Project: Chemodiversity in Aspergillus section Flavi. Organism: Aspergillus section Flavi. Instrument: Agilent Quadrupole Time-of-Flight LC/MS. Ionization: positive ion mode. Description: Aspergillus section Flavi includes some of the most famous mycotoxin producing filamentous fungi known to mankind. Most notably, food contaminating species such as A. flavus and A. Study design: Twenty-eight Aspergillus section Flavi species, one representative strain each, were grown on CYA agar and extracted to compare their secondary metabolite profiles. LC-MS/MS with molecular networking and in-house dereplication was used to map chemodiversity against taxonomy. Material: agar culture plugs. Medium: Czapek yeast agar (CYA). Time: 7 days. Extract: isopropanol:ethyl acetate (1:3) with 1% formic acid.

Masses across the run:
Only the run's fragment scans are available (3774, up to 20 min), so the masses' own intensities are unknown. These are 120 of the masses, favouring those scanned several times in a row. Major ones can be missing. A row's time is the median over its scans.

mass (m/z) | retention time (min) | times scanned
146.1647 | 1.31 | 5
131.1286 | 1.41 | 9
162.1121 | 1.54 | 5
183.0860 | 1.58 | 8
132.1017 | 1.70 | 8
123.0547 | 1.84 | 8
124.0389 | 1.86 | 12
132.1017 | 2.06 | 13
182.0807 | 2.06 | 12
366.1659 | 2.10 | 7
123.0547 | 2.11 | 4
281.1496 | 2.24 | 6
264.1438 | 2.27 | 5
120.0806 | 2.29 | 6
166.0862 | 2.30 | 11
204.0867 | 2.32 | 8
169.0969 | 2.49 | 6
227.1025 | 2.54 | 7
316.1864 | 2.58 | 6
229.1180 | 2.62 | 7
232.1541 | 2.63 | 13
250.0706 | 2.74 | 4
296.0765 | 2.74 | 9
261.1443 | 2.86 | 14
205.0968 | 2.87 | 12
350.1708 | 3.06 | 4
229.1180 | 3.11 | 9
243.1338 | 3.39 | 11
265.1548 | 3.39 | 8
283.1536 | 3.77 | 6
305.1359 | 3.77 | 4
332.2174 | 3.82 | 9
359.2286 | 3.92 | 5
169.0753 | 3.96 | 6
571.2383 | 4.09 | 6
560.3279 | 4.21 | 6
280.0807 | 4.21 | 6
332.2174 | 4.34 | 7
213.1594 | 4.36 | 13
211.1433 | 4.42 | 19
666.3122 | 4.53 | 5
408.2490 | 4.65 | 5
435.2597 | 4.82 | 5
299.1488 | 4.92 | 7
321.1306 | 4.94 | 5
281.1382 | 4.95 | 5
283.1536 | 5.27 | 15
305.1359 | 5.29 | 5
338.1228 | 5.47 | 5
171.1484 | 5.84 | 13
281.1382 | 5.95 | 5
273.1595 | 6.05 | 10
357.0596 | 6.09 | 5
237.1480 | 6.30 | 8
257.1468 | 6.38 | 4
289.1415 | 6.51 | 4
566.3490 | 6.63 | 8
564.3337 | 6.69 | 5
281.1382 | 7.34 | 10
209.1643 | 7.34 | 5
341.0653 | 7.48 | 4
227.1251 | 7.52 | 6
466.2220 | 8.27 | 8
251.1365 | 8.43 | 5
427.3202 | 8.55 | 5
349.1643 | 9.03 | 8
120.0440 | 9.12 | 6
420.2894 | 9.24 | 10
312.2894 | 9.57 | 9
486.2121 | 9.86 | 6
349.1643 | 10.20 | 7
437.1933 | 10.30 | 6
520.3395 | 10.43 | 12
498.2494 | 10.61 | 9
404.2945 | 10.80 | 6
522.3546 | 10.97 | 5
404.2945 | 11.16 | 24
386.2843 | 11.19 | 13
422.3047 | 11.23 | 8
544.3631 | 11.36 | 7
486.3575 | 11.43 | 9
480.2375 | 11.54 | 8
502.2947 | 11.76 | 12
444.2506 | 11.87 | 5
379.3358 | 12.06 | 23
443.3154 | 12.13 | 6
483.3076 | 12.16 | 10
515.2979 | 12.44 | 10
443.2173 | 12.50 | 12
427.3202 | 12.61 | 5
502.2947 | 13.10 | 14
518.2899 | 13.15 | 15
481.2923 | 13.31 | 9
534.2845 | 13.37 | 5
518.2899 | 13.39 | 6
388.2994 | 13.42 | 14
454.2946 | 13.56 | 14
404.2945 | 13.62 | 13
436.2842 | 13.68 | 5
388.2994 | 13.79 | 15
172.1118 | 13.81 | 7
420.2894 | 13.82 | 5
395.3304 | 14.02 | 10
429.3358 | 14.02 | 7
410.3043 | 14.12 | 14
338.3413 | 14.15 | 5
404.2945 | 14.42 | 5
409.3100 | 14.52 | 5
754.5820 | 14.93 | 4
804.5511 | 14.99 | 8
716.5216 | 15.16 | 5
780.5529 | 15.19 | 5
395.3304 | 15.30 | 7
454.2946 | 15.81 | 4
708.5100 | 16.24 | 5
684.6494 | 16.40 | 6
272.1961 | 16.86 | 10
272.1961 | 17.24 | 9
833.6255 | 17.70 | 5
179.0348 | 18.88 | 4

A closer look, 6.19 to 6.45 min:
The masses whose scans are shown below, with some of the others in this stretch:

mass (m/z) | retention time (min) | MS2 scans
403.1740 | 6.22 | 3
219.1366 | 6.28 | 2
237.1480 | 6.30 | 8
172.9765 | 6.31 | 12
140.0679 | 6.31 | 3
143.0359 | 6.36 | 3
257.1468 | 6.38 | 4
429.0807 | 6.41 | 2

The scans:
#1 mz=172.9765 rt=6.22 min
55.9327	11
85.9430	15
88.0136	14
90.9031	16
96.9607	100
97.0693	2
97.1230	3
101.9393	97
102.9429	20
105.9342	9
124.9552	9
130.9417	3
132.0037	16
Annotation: Likely inorganic or metal-containing ion.

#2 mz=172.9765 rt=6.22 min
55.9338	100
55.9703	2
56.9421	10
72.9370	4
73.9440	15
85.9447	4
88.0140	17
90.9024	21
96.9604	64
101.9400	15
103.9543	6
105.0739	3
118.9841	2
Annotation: Likely inorganic or metal-containing ion.

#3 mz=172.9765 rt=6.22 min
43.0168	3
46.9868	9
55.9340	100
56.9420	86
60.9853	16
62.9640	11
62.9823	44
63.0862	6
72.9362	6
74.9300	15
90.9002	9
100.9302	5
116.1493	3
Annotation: Likely inorganic or metal-containing ion.

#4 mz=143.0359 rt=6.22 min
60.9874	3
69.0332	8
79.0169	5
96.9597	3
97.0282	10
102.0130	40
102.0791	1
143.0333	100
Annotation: No confident match or formula.

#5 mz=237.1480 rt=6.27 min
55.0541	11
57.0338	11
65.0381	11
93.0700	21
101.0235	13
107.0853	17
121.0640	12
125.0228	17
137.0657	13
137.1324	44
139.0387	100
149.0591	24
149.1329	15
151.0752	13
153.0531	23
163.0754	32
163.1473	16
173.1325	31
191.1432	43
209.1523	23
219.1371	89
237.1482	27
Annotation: The ion is C14H21O3+.
Annotated peaks:
  55.0541 C4H7+
  57.0338 C3H5O+
  65.0381 C5H5+
  93.0700 C7H9+
  101.0235 C4H5O3+
  107.0853 C8H11+
  121.0640 C8H9O+
  125.0228 C6H5O3+
  137.1324 C10H17+
  139.0387 C7H7O3+ (C7H14 lost)
  149.0591 C9H9O2+ (C5H12O lost)
  149.1329 C11H17+ (C3H4O3 lost)
  151.0752 C9H11O2+ (C5H10O lost)
  163.0754 C10H11O2+ (C4H10O lost)
  163.1473 C12H19+ (C2H2O3 lost)
  173.1325 C13H17+ (CH2O2 + H2O lost)
  191.1432 C13H19O+ (CH2O2 lost)
  209.1523 C13H21O2+ (CO lost)
  219.1371 C14H19O2+ (H2O lost)
  237.1482 C14H21O3+ precursor

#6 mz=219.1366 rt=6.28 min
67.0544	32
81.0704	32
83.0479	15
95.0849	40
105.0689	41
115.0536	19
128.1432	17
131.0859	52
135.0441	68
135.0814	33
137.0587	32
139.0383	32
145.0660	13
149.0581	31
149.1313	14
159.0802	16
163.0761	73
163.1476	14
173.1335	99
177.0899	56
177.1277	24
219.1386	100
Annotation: Best ion formula, uncertain: C14H19O2+. Another ion of the same compound would help confirm this.
Annotated peaks:
  67.0544 C5H7+
  81.0704 C6H9+
  95.0849 C7H11+
  105.0689 C8H9+
  115.0536 C9H7+
  131.0859 C10H11+ (C4H8O2 lost)
  135.0441 C8H7O2+ (C6H12 lost)
  137.0587 C8H9O2+ (C6H10 lost)
  149.1313 C11H17+ (C3H2O2 lost)
  159.0802 C11H11O+ (C3H8O lost)
  163.1476 C12H19+ (C2O2 lost)
  177.0899 C11H13O2+ (C3H6 lost)
  177.1277 C12H17O+ (C2H2O lost)
  219.1386 C14H19O2+ precursor

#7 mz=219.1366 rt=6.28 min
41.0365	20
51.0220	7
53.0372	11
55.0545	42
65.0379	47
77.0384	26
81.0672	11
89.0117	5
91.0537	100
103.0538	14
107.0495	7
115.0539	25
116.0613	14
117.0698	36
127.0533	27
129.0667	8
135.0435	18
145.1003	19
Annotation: Best ion formula, uncertain: C14H19O2+.
Annotated peaks:
  51.0220 C4H3+
  55.0545 C4H7+
  65.0379 C5H5+
  77.0384 C6H5+
  91.0537 C7H7+
  103.0538 C8H7+
  107.0495 C7H7O+
  115.0539 C9H7+
  116.0613 C9H8+•
  117.0698 C9H9+
  135.0435 C8H7O2+ (C6H12 lost)
  145.1003 C11H13+ (C3H6O2 lost)

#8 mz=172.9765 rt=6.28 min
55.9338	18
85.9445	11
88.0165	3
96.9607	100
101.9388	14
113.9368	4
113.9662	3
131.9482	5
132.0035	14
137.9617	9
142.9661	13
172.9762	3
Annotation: Likely inorganic or metal-containing ion.

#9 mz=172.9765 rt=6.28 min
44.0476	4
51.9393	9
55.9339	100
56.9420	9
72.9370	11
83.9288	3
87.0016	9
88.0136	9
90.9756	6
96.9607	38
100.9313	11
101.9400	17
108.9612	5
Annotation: Likely inorganic or metal-containing ion.

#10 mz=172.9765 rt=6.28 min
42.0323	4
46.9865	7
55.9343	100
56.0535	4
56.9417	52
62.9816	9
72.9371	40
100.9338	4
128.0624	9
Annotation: Likely inorganic or metal-containing ion.

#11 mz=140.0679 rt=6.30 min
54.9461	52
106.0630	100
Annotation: Best ion formula, uncertain: C5H11NNaO2+. A better scan would help confirm this.

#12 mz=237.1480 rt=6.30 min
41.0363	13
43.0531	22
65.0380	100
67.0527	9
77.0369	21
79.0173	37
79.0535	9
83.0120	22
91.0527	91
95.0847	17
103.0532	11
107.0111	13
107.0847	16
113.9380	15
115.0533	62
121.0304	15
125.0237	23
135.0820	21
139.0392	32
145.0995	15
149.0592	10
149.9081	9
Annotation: The ion is C14H21O3+.
Annotated peaks:
  65.0380 C5H5+
  79.0173 C5H3O+
  79.0535 C6H7+
  83.0120 C4H3O2+
  95.0847 C7H11+
  103.0532 C8H7+
  107.0847 C8H11+
  115.0533 C9H7+
  125.0237 C6H5O3+
  139.0392 C7H7O3+ (C7H14 lost)
  149.0592 C9H9O2+ (C5H12O lost)

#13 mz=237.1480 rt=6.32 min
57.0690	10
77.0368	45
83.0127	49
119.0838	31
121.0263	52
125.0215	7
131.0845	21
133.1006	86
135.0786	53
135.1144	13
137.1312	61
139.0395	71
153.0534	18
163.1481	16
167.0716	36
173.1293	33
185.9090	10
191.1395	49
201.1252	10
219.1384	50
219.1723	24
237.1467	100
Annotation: The ion is C14H21O3+.
Annotated peaks:
  57.0690 C4H9+
  83.0127 C4H3O2+
  131.0845 C10H11+
  133.1006 C10H13+
  137.1312 C10H17+
  139.0395 C7H7O3+ (C7H14 lost)
  153.0534 C8H9O3+ (C6H12 lost)
  163.1481 C12H19+ (C2H2O3 lost)
  219.1384 C14H19O2+ (H2O lost)
  237.1467 C14H21O3+ precursor

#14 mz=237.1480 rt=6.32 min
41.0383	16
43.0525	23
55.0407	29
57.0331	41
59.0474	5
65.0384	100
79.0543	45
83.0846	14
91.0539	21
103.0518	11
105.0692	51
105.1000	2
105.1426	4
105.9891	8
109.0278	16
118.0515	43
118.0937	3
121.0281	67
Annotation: Likely formula C14H20O3 ([M+H]+, ion C14H21O3+).
Annotated peaks:
  41.0383 C3H5+
  57.0331 C3H5O+
  65.0384 C5H5+
  79.0543 C6H7+
  83.0846 C6H11+
  91.0539 C7H7+
  105.0692 C8H9+
  109.0278 C6H5O2+
  121.0281 C7H5O2+

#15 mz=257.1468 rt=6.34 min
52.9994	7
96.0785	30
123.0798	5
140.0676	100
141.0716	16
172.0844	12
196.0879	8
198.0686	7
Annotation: Best ion formula, uncertain: C10H22N2NaO4+. A better scan would help confirm this.
Annotated peaks:
  52.9994 CH2NaO+
  96.0785 C4H11NNa+
  123.0798 C8H11O+
  140.0676 C5H11NNaO2+

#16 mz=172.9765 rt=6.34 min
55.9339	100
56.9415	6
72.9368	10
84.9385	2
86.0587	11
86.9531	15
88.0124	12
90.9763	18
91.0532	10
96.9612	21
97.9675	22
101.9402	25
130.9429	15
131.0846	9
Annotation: Likely inorganic or metal-containing ion.

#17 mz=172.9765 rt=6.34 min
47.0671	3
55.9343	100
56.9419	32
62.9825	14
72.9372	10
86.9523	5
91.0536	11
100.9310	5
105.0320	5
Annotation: Likely inorganic or metal-containing ion.

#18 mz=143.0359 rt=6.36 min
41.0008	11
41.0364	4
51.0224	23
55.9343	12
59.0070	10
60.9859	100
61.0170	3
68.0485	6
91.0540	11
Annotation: Fragments with one fitting formula: 68.0485 C4H6N+, 51.0224 C4H3+.

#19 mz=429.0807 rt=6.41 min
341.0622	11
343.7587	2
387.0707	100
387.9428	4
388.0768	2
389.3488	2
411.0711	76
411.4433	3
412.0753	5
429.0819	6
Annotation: Best ion formula, uncertain: C21H17O10+. A better scan would help confirm this.
Annotated peaks:
  387.0707 C19H15O9+ (C2H2O lost)
  411.0711 C21H15O9+ (H2O lost)
  429.0819 C21H17O10+ precursor

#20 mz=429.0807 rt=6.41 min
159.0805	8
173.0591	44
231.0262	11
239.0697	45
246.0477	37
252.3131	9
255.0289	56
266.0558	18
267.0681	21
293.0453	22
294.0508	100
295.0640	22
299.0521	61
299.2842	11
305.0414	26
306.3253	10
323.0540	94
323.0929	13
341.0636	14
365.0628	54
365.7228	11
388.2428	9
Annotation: The ion is C21H17O10+.
Annotated peaks:
  159.0805 C11H11O+
  173.0591 C11H9O2+
  239.0697 C15H11O3+
  266.0558 C16H10O4+•
  293.0453 C17H9O5+
  294.0508 C17H10O5+•
  323.0540 C18H11O6+
  341.0636 C18H13O7+ (C3H4O3 lost)
  365.0628 C20H13O7+ (CH2O2 + H2O lost)

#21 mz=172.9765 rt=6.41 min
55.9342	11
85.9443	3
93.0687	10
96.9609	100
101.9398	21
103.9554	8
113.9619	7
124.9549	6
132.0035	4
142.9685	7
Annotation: Likely inorganic or metal-containing ion.

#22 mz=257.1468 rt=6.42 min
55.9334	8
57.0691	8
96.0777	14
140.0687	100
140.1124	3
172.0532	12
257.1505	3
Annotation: The ion is C10H22N2NaO4+.
Annotated peaks:
  57.0691 C4H9+
  96.0777 C4H11NNa+
  140.0687 C5H11NNaO2+

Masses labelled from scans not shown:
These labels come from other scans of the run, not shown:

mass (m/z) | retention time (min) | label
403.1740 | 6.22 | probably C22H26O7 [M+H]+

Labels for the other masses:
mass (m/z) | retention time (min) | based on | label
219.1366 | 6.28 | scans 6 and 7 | tentatively C14H19O2+
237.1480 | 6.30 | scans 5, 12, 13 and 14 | probably C14H20O3 [M+H]+
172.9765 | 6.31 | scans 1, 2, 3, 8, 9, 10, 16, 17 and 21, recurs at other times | probably an inorganic or metal-containing ion (perhaps background, or a peak's tail)
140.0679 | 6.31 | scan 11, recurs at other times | tentatively C5H11NNaO2+ (perhaps background, or a peak's tail)
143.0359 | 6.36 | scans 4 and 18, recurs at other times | not assigned (perhaps background, or a peak's tail)
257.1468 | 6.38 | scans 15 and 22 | tentatively C10H22N2NaO4+
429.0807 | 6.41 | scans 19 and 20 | tentatively C21H17O10+